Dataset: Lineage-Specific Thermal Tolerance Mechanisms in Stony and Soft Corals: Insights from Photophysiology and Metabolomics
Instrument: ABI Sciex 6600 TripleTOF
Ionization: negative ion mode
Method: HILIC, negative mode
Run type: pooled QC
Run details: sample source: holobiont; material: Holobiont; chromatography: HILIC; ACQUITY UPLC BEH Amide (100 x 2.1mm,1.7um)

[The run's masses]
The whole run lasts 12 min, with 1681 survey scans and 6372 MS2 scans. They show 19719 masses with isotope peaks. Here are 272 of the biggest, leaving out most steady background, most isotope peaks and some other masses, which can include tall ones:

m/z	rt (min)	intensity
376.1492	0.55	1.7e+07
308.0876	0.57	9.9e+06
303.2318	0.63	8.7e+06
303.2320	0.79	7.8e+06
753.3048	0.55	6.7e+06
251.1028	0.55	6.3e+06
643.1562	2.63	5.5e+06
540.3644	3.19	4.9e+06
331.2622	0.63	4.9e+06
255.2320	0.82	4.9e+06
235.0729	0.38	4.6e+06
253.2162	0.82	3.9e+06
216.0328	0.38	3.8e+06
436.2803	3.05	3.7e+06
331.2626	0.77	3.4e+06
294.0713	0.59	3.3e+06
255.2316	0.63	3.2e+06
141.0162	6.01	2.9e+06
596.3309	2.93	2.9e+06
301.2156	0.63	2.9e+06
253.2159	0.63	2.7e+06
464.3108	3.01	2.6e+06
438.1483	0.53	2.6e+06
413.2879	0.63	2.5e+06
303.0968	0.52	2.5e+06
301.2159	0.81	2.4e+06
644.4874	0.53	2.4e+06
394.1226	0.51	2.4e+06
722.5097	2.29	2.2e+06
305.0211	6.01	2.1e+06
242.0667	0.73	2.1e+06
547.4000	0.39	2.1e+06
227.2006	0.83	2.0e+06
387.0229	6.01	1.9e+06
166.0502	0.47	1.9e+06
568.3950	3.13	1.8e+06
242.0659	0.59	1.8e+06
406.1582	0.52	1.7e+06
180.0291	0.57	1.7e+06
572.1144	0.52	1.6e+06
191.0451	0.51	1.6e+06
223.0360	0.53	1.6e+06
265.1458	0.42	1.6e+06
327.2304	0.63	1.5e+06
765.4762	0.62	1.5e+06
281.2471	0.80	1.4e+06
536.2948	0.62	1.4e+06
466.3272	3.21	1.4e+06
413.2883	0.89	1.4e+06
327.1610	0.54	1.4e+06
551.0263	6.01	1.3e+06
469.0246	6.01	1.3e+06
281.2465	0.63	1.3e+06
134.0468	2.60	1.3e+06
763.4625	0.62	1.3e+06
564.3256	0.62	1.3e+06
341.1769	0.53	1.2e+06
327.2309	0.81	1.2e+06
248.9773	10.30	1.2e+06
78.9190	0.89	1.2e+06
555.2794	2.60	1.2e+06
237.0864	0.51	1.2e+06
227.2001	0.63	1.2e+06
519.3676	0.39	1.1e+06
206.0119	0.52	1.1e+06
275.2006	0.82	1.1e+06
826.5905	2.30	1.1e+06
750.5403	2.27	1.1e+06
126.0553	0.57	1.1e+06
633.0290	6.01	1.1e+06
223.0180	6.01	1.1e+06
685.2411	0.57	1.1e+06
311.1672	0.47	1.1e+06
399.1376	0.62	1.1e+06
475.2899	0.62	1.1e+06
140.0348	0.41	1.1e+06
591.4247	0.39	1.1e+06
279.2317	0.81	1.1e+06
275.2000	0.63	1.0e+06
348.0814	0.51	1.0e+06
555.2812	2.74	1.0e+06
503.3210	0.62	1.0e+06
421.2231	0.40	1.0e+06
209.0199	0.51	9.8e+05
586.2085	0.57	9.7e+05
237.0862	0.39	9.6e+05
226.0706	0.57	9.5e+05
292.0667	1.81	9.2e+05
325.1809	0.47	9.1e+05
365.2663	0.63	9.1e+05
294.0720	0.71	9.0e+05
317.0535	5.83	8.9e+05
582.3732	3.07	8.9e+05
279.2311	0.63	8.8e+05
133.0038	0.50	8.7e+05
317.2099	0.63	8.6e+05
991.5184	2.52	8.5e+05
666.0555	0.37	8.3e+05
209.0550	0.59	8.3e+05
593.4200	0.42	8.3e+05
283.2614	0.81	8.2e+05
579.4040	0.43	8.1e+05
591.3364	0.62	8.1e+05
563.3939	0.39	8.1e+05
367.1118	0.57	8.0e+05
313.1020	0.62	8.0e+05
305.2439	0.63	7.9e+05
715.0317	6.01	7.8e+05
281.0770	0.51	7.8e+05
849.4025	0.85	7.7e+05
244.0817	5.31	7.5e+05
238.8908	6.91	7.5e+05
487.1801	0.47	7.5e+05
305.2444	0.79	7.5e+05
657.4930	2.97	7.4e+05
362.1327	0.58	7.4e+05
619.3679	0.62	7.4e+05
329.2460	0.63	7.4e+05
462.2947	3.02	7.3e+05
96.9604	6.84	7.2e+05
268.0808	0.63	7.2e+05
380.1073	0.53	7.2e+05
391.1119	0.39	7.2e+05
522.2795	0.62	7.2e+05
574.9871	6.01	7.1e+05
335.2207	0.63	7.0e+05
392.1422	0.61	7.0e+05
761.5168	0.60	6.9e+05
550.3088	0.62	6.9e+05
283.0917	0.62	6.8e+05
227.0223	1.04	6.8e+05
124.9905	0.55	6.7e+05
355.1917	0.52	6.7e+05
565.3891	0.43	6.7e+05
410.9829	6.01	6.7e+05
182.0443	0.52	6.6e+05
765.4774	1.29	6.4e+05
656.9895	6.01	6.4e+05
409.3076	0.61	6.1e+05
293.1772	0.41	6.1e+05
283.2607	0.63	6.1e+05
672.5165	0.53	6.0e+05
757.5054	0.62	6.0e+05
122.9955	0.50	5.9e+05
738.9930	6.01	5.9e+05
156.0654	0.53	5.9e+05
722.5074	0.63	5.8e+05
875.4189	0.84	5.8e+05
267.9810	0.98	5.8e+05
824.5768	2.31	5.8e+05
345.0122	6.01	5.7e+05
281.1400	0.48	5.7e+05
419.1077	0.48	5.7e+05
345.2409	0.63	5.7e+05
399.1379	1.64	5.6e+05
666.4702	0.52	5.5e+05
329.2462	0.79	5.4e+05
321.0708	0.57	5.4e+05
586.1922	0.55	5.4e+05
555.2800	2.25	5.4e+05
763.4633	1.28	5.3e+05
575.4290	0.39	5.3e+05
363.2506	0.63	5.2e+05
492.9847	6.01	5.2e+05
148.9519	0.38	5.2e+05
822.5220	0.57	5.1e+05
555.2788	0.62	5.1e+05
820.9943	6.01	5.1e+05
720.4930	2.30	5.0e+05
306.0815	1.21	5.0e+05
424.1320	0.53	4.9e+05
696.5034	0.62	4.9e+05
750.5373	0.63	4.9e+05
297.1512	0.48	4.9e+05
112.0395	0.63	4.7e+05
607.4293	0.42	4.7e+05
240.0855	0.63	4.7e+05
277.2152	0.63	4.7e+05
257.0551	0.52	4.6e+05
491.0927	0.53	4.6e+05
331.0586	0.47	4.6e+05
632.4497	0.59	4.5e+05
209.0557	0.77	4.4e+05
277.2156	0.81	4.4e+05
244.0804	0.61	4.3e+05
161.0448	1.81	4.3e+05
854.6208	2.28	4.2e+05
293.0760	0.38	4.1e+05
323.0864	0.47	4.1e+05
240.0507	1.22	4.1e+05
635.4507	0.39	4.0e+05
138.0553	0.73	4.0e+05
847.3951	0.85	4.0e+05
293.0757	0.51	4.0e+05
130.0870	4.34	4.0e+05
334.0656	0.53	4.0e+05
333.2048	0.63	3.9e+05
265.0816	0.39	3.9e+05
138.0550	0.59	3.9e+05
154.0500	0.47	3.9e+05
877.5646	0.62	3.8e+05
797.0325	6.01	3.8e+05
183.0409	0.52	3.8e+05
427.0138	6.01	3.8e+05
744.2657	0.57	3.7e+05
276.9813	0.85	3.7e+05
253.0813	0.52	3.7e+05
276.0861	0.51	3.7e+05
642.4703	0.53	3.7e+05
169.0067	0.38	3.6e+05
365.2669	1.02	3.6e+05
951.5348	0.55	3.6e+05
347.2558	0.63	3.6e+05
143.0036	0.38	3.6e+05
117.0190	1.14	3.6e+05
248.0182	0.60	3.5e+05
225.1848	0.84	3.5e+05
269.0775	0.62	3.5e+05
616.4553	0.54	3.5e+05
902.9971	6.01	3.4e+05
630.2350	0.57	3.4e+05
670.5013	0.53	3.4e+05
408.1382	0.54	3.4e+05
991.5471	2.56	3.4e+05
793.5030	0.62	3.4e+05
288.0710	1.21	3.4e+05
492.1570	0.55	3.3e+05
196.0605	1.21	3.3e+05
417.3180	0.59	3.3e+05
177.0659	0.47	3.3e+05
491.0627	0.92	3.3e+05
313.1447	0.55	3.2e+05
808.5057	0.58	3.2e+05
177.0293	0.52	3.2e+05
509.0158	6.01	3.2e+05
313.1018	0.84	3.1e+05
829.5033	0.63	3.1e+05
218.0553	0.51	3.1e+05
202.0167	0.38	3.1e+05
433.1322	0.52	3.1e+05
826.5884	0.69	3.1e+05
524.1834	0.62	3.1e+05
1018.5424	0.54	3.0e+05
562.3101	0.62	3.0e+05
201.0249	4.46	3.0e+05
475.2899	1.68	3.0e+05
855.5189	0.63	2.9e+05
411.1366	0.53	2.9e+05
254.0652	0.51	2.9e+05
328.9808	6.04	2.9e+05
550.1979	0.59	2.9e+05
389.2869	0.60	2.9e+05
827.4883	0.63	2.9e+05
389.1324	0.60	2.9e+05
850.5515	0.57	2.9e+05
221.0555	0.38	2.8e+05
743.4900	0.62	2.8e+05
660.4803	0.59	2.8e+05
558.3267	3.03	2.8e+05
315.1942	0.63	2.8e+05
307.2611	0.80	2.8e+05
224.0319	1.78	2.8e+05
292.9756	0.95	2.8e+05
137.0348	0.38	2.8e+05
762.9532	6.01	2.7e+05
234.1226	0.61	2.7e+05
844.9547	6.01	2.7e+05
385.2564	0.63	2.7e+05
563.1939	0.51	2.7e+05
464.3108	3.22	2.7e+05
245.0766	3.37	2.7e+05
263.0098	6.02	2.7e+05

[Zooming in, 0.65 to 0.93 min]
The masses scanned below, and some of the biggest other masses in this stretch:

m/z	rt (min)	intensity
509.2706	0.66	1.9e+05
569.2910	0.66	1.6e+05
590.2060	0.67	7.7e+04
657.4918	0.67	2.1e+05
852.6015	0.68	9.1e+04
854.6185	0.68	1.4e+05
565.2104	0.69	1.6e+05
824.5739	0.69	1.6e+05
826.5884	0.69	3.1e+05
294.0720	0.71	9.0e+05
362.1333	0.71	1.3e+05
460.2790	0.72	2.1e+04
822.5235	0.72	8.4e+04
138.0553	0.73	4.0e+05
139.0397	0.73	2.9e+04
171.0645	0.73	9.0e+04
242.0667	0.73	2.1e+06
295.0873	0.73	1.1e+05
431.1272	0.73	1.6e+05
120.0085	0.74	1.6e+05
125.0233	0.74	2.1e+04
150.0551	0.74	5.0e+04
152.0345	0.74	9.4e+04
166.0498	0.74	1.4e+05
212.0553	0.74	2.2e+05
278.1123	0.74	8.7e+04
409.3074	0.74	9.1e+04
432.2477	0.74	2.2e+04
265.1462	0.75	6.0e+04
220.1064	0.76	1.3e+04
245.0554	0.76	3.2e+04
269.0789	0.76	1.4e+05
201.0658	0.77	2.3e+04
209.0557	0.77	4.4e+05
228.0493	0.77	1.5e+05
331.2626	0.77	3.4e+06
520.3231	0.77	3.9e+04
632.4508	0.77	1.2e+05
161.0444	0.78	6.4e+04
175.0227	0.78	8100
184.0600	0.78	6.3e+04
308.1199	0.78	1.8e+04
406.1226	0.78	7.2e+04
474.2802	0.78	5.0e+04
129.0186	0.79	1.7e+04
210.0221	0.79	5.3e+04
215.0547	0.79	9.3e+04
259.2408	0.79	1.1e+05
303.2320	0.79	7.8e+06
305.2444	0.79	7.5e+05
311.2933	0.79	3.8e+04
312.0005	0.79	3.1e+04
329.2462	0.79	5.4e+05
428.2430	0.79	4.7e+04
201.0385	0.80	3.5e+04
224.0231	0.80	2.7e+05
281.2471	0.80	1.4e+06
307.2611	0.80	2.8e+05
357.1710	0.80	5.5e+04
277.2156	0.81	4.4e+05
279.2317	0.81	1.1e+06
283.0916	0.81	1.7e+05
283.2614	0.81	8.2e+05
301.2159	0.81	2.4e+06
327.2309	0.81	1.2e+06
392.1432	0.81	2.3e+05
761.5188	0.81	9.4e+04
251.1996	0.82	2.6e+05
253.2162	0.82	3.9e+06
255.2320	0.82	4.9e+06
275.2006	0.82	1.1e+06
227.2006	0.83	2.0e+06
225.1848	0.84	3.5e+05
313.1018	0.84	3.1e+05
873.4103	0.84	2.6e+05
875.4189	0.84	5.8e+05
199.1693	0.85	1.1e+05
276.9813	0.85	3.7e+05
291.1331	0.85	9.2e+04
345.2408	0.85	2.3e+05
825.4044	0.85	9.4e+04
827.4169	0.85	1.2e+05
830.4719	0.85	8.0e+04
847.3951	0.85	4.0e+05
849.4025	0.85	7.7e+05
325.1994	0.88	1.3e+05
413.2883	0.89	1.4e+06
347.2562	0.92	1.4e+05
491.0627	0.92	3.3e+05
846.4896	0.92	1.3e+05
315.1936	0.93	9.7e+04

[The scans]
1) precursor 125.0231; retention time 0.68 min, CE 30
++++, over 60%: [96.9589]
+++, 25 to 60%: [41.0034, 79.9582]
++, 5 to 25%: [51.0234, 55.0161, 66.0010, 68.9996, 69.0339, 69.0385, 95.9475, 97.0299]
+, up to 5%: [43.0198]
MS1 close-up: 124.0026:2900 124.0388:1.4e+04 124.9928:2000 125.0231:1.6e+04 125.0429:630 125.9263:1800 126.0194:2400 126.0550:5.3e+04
Best ion formula, uncertain: C6H5O3-. This ion alone may not settle the call. Much of the strong signal is not assigned to this ion.

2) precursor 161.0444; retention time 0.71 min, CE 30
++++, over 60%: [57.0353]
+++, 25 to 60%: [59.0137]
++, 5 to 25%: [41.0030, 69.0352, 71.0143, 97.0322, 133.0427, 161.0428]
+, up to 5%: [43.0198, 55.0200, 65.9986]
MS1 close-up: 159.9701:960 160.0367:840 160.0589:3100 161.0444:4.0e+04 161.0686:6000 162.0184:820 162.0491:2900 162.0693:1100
The ion is C6H9O5-. May be an in-source fragment. (p = 1.00).
Fragment ions: m/z 41.0030 C2HO- (loss of C4H8O4); m/z 57.0353 C3H5O- (loss of C3H4O4); m/z 59.0137 C2H3O2- (loss of C4H6O3); m/z 69.0352 C4H5O- (loss of C2H4O4); m/z 71.0143 C3H3O2- (loss of C3H6O3)

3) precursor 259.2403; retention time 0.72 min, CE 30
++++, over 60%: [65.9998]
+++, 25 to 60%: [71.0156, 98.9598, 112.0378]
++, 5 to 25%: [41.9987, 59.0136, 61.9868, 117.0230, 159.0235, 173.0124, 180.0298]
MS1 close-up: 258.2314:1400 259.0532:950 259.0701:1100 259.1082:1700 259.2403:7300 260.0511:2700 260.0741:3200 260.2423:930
Small ions: 59.0136 C2H3O2-. No confident formula. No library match.

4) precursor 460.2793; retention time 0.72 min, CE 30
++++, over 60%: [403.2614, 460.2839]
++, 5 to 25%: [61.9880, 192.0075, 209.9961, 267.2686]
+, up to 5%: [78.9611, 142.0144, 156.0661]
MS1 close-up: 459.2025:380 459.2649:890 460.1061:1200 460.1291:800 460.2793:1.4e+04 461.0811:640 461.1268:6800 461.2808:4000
Formula candidates: C25H38N3O5- 0.25. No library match.

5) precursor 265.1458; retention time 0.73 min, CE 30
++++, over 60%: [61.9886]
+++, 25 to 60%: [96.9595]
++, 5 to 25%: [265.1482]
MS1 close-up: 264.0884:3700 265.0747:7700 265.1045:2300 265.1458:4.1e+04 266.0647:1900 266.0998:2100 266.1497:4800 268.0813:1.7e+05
Best ion formula, uncertain: C12H25O4S-. A better scan would help confirm this. Much of the strong signal is not assigned to this ion.

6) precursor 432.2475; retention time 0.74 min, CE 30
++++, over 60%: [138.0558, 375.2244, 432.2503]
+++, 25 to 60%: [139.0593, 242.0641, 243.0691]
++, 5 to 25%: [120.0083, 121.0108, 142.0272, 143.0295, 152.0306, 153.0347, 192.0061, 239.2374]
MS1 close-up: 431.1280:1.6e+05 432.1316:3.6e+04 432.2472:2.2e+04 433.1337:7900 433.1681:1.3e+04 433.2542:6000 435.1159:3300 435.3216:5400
Best ion formula, uncertain: C21H39NO6P-. A better scan would help confirm this. (p = 0.71) The spectrum may be mixed.
Fragment ions: m/z 138.0558 C7H8NO2-; m/z 142.0272 C2H9NO4P-; m/z 192.0061 C5H7NO5P-; m/z 239.2374 C16H31O- (loss of C5H8NO5P); m/z 432.2503 C21H39NO6P- (precursor)

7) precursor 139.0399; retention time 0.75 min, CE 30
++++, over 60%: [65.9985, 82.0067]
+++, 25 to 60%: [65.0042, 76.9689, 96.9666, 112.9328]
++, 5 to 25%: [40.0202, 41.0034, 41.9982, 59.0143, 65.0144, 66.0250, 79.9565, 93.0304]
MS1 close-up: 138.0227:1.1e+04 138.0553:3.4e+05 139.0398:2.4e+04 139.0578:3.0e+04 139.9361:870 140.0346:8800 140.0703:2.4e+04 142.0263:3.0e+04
Best ion formula, uncertain: C7H7O3-. Much of the strong signal is not assigned to this ion. The spectrum may be mixed.

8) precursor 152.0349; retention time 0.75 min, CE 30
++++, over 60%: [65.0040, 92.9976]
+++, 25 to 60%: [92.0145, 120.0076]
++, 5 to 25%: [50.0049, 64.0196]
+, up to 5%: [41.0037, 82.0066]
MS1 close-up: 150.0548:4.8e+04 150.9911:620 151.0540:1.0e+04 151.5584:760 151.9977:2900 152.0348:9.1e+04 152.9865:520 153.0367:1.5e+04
The ion is C7H6NO3-. (p = 1.00).
Fragment ions: m/z 50.0049 C3N- (loss of C4H6O3); m/z 64.0196 C4H2N- (loss of C3H4O3); m/z 65.0040 C4HO- (loss of C3H5NO2)

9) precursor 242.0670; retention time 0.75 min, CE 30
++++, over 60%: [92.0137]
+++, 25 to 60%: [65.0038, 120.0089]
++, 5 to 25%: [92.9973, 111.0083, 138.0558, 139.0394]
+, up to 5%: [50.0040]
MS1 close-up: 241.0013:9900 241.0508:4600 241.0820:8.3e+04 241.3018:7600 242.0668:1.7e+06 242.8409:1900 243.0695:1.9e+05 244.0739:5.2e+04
C10H12NO6-; most likely C10H13NO6 as [M-H]-. No structure assigned. (p = 0.72).
Fragment ions: m/z 65.0038 C4HO- (loss of C6H11NO5); m/z 111.0083 C5H3O3- (loss of C5H9NO3); m/z 138.0558 C7H8NO2- (loss of C3H4O4); m/z 139.0394 C7H7O3- (loss of C3H5NO3)

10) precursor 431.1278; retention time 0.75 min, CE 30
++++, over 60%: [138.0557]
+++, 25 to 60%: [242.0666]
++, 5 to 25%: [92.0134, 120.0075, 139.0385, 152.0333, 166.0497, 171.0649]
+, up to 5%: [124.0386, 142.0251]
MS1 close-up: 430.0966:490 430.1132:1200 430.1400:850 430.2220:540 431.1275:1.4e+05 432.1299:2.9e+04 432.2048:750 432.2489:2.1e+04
Formula candidates: C17H23N2O11- 0.41; C21H23N2O6S- 0.11. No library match.

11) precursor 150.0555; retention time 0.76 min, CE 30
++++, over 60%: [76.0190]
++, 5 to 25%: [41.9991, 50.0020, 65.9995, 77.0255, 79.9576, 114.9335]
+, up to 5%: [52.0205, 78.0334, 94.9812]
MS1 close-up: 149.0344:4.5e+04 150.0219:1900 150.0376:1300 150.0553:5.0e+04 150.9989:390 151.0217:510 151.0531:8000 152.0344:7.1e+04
The ion is C8H8NO2-. (p = 0.94).
Fragment ions: m/z 41.9991 CNO- (loss of C7H8O); m/z 50.0020 C3N- (loss of C5H8O2); m/z 65.9995 C3NO- (loss of C5H8O)

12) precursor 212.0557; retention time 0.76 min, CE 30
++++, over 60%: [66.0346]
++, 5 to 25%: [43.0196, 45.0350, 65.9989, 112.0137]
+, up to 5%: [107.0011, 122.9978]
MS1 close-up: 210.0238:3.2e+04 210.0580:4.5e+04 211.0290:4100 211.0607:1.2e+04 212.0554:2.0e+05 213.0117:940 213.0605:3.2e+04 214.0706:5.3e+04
The ion is C9H10NO5-. (p = 0.97).
Fragment ions: m/z 43.0196 C2H3O- (loss of C7H7NO4); m/z 45.0350 C2H5O- (loss of C7H5NO4); m/z 65.9989 C3NO- (loss of C6H10O4); m/z 66.0346 C4H4N- (loss of C5H6O5)

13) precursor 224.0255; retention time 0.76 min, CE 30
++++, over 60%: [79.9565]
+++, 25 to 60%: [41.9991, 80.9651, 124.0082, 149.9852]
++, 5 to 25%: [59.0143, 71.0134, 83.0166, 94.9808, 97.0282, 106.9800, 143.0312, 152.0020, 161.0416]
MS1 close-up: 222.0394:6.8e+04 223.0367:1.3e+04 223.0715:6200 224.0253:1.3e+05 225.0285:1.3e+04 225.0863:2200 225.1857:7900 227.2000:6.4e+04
The ion is C6H10NO6S-. (p = 0.95).
Fragment ions: m/z 41.9991 CNO- (loss of C5H10O5S); m/z 59.0143 C2H3O2- (loss of C4H7NO4S); m/z 71.0134 C3H3O2- (loss of C3H7NO4S); m/z 80.9651 HO3S- (loss of C6H9NO3); m/z 94.9808 CH3O3S- (loss of C5H7NO3); m/z 97.0282 C5H5O2- (loss of CH5NO4S); m/z 106.9800 C2H3O3S- (loss of C4H7NO3); m/z 124.0082 C2H6NO3S- (loss of C4H4O3); m/z 149.9852 C3H4NO4S- (loss of C3H6O2); m/z 152.0020 C3H6NO4S- (loss of C3H4O2)

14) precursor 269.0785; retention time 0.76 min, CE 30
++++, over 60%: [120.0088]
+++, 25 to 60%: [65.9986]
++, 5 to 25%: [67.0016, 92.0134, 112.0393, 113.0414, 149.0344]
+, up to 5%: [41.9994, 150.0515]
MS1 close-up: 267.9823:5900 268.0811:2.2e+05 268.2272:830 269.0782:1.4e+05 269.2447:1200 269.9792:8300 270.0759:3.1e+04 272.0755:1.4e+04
Precursor loses C8H13NO5 to 65.9986. Formula candidates: C11H13N2O6- 0.26. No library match.

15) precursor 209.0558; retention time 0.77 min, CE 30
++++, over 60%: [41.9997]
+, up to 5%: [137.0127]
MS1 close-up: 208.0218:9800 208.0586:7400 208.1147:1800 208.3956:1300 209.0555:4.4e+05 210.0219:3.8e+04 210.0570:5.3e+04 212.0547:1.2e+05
Best ion formula, uncertain: C9H9N2O4-. A better scan would help confirm this. (p = 0.69).
Fragment ions: m/z 41.9997 CNO- (loss of C8H9NO3)

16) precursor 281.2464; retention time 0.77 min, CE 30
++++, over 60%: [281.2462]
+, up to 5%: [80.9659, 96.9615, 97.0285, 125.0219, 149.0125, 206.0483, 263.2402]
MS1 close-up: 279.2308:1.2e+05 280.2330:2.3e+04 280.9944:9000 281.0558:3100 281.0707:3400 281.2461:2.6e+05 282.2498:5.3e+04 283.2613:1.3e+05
A weak lead: FA 18:1, C18H34O2, [M-H]-.

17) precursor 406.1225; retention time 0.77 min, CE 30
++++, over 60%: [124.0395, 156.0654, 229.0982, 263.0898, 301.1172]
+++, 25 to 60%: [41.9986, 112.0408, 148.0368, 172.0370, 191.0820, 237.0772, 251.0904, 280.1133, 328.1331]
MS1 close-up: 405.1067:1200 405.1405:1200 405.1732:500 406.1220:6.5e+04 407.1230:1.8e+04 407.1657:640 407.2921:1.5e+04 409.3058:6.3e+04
Small ions: 112.0408 C5H6NO2-. Formula candidates: C18H20N3O8- 0.12; C16H25NO9P- 0.10. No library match.

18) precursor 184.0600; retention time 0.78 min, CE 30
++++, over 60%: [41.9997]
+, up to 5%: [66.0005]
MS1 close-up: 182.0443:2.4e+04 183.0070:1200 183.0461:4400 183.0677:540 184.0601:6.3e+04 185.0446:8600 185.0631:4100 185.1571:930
Best ion formula, uncertain: C8H10NO4-. This ion alone may not settle the call. (p = 0.73).
Fragment ions: m/z 41.9997 CNO- (loss of C7H10O3)

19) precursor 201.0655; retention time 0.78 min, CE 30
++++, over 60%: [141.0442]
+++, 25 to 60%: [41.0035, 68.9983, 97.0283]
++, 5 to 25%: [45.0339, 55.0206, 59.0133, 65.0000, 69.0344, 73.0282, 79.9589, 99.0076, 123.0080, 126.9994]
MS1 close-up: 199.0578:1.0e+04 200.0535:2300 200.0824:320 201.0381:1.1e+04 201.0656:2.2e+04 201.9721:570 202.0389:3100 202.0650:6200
Precursor loses C2H4O2 to 141.0442. Formula candidates: C11H9N2O2- 0.85. If right, neutral C11H10N2O2, [M-H]-. Assuming C11H9N2O2-: peaks explained: 141.0442 C9H5N2-, 97.0283 C5H5O2-, 73.0282 C3H5O2-, 69.0344 C4H5O-, 68.9983 C3HO2-, 59.0133 C2H3O2-, 55.0206 C3H3O-, 41.0035 C2HO-. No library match.

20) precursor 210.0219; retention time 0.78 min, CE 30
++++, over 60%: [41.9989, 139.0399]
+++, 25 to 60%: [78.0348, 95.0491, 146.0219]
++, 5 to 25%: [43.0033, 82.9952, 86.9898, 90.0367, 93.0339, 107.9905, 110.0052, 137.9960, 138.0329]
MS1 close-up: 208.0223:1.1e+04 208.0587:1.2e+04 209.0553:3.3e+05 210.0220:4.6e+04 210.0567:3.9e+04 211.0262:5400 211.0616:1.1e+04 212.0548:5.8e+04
C9H8NO3S-; most likely C9H9NO3S as [M-H]-. No structure assigned. A better scan would help confirm this. (p = 0.72).
Fragment ions: m/z 41.9989 CNO- (loss of C8H8O2S); m/z 78.0348 C5H4N- (loss of C4H4O3S); m/z 82.9952 C4H3S- (loss of C5H5NO3); m/z 86.9898 C3H3OS- (loss of C6H5NO2); m/z 93.0339 C6H5O- (loss of C3H3NO2S); m/z 95.0491 C6H7O- (loss of C3HNO2S); m/z 110.0052 C5H4NS- (loss of C4H4O3); m/z 139.0399 C7H7O3- (loss of C2HNS)

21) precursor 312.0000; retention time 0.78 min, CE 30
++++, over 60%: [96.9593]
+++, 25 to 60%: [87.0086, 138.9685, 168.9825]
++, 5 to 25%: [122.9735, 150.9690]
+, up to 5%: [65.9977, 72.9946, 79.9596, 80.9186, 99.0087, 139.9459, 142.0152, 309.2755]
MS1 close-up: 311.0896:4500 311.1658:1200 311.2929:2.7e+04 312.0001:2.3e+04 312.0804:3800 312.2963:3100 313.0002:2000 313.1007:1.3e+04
Likely inorganic or metal-containing ion. (p = 0.80)

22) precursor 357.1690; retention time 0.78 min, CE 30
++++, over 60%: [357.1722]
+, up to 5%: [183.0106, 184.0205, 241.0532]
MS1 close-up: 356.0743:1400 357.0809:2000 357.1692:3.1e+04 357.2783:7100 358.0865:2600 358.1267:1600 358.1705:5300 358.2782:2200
Best ion formula, uncertain: C19H22FN4O2-. A better scan would help confirm this. (p = 0.83).
Fragment ions: m/z 241.0532 C12H6FN4O- (loss of C7H16O); m/z 357.1722 C19H22FN4O2- (precursor)

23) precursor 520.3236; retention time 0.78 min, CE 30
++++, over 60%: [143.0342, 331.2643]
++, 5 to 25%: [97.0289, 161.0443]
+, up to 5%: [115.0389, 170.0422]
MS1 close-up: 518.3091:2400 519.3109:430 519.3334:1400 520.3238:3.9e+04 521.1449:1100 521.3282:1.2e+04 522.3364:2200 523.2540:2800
Formula candidates: C29H46NO7- 0.38. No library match.

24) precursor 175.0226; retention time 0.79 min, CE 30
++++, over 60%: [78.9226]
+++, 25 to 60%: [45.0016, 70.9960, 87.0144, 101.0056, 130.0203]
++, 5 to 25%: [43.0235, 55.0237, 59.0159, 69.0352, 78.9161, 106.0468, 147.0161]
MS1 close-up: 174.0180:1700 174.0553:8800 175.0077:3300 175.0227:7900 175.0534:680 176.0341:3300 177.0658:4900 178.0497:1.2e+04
The ion is C6H7O6-. A better scan would help confirm this. Much of the strong signal is not assigned to this ion.

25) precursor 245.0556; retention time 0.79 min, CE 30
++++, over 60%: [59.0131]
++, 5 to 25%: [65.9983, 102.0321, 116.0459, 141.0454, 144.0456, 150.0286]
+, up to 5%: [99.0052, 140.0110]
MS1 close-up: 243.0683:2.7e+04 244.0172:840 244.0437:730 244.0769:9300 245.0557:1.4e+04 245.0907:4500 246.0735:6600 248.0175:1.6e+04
Best ion formula, uncertain: C12H9N2O4-. (p = 0.60).
Fragment ions: m/z 59.0131 C2H3O2- (loss of C10H6N2O2); m/z 65.9983 C3NO- (loss of C9H9NO3); m/z 141.0454 C9H5N2- (loss of C3H4O4); m/z 144.0456 C9H6NO- (loss of C3H3NO3)

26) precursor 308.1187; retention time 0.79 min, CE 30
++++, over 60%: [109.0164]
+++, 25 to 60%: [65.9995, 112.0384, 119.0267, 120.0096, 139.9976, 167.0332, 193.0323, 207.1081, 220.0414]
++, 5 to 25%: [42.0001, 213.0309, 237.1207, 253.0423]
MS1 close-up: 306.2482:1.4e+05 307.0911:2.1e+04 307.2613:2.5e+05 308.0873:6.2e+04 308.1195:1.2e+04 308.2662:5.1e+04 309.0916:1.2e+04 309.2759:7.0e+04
No confident formula. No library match. The spectrum may be mixed.

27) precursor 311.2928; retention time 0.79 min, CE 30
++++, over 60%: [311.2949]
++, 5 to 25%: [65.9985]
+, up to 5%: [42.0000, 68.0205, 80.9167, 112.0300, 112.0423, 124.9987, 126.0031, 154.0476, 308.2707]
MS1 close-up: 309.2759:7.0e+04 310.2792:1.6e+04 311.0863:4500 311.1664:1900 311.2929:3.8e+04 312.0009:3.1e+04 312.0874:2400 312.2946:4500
The ion is C20H39O2-. A better scan would help confirm this.

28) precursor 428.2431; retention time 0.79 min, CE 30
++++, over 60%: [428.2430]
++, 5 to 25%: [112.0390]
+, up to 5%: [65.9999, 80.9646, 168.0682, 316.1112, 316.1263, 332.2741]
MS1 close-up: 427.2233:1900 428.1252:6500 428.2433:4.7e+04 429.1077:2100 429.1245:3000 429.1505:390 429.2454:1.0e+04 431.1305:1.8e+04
The ion is C20H39NNaO5S-. This ion alone may not settle the call. (p = 0.93).
Fragment ions: m/z 65.9999 C3NO-; m/z 80.9646 HO3S-; m/z 428.2430 C20H39NNaO5S- (precursor)

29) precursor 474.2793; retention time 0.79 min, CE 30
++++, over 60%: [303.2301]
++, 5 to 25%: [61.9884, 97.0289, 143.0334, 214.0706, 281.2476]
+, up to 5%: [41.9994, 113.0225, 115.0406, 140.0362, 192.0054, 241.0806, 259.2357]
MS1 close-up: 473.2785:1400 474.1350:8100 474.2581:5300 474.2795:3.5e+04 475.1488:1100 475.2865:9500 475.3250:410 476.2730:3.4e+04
Formula candidates: C22H40N3O8- 0.14. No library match.

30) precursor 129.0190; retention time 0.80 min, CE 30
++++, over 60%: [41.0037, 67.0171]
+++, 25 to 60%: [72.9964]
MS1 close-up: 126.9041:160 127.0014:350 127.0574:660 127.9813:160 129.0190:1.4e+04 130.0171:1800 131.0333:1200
The ion is C5H5O4-. (p = 0.97).
Fragment ions: m/z 41.0037 C2HO- (loss of C3H4O3); m/z 67.0171 C4H3O- (loss of CH2O3)

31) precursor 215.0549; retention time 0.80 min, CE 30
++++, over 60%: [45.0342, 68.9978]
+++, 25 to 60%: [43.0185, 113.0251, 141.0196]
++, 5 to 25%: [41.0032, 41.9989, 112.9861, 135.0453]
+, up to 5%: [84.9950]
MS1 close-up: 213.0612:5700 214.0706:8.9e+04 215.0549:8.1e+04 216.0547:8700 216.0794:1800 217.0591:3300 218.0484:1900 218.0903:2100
Formula only (level 4): ion C9H11O6-; adduct uncertain.
Fragment ions: m/z 41.0032 C2HO- (loss of C7H10O5); m/z 43.0185 C2H3O- (loss of C7H8O5); m/z 45.0342 C2H5O- (loss of C7H6O5); m/z 68.9978 C3HO2- (loss of C6H10O4); m/z 112.9861 C4HO4- (loss of C5H10O2); m/z 113.0251 C5H5O3- (loss of C4H6O3); m/z 135.0453 C8H7O2- (loss of CH4O4); m/z 141.0196 C6H5O4- (loss of C3H6O2)

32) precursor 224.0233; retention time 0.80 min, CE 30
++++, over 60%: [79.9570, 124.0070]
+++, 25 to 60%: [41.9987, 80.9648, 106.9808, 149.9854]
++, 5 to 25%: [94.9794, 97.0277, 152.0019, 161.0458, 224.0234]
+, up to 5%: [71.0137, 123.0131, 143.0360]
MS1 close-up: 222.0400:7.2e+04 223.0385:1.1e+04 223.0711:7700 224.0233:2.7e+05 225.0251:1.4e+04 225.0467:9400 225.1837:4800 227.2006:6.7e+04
The ion is C6H10NO6S-. (p = 0.95).
Fragment ions: m/z 41.9987 CNO- (loss of C5H10O5S); m/z 80.9648 HO3S- (loss of C6H9NO3); m/z 94.9794 CH3O3S- (loss of C5H7NO3); m/z 97.0277 C5H5O2- (loss of CH5NO4S); m/z 106.9808 C2H3O3S- (loss of C4H7NO3); m/z 124.0070 C2H6NO3S- (loss of C4H4O3); m/z 143.0360 C6H7O4- (loss of H3NO2S); m/z 149.9854 C3H4NO4S- (loss of C3H6O2); m/z 152.0019 C3H6NO4S- (loss of C3H4O2); m/z 161.0458 C6H9O5- (loss of HNOS); m/z 224.0234 C6H10NO6S- (precursor)

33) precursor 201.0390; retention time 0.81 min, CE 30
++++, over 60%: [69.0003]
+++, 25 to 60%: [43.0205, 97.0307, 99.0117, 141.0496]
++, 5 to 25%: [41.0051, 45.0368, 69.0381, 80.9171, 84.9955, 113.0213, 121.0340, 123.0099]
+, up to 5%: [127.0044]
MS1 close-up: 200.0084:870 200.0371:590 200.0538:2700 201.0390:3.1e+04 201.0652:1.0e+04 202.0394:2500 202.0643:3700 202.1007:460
Small ions: 43.0205 C2H3O-, 41.0051 C2HO-. No confident formula. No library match.

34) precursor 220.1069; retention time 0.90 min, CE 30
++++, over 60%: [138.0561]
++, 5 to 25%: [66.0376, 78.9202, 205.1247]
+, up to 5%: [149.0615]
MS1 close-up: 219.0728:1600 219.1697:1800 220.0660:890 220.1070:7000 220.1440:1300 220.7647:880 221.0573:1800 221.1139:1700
Formula candidates: C11H14N3O2- 0.09. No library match.

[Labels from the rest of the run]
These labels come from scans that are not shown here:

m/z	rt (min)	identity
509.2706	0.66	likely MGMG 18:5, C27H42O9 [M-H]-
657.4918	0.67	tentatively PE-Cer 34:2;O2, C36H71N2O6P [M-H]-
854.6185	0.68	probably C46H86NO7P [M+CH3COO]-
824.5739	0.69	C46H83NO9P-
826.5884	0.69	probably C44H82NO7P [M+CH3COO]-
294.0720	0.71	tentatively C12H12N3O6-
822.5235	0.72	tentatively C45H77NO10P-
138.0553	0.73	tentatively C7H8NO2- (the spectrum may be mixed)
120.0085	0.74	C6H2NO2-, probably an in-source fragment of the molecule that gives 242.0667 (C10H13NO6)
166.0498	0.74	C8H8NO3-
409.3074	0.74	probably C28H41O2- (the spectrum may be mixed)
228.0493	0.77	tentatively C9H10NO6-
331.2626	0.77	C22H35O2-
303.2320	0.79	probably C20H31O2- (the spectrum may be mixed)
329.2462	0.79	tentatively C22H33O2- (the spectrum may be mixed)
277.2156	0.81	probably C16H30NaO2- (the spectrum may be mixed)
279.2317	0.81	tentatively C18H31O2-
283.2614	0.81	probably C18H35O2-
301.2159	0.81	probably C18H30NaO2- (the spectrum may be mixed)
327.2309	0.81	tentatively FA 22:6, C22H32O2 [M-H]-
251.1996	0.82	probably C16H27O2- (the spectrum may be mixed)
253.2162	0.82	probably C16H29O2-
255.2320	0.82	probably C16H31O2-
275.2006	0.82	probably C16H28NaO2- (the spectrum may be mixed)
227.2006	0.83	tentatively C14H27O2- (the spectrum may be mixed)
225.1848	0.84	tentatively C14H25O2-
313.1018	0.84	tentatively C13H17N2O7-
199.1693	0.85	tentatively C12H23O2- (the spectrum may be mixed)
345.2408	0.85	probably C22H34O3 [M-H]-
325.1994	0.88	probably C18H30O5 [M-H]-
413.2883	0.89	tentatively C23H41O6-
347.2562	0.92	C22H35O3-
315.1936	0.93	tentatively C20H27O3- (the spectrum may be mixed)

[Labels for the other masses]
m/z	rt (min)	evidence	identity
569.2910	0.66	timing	probably [M+CH3COO]- of the molecule that gives 509.2706 (likely MGMG 18:5)
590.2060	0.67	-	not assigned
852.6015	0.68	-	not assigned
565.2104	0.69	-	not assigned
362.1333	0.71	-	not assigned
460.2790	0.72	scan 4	not assigned
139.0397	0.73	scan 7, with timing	C7H7O3-, probably an in-source fragment of the molecule that gives 242.0667 (C10H13NO6)
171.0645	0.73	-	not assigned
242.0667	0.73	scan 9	probably C10H13NO6 [M-H]-
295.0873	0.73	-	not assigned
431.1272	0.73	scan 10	not assigned
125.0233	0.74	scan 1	tentatively C6H5O3- (the spectrum may be mixed)
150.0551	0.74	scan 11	C8H8NO2-
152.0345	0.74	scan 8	C7H6NO3-
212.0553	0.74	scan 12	C9H10NO5-
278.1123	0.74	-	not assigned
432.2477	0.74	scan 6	tentatively C21H39NO6P- (the spectrum may be mixed)
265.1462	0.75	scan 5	tentatively C12H25O4S- (the spectrum may be mixed)
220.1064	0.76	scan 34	not assigned
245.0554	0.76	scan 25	tentatively C12H9N2O4-
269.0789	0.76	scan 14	not assigned
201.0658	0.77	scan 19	not assigned
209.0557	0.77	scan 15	tentatively C9H9N2O4-
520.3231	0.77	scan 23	not assigned
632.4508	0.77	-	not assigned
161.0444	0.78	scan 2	C6H9O5-
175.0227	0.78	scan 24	probably C6H7O6- (the spectrum may be mixed)
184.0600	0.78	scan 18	tentatively C8H10NO4-
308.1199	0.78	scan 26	not assigned
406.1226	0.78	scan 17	not assigned
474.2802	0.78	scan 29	not assigned
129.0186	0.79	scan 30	C5H5O4-
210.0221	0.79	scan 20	probably C9H9NO3S [M-H]-
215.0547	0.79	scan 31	C9H11O6-
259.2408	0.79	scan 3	not assigned
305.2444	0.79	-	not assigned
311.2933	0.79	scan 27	probably C20H39O2-
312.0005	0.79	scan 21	probably an inorganic or metal-containing ion
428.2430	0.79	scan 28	probably C20H39NNaO5S-
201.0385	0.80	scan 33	not assigned
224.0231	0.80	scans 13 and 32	C6H10NO6S-
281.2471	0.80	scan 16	tentatively FA 18:1, C18H34O2 [M-H]-
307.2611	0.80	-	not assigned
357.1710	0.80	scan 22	tentatively C19H22FN4O2-
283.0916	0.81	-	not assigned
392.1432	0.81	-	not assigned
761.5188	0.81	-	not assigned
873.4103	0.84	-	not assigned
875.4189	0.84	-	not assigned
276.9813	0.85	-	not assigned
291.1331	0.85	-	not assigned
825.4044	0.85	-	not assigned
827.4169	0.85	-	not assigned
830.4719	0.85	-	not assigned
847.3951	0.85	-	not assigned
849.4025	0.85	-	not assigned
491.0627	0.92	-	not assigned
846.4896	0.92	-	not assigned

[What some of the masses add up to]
- At 0.66 min, 2 masses probably come from one molecule, likely MGMG 18:5 (C27H42O9): 509.2706 [M-H]- and 569.2910 [M+CH3COO]-.
- At 0.73 min, 3 masses probably come from one molecule, C10H13NO6: 242.0667 [M-H]-, 120.0085 fragment and 139.0397 fragment.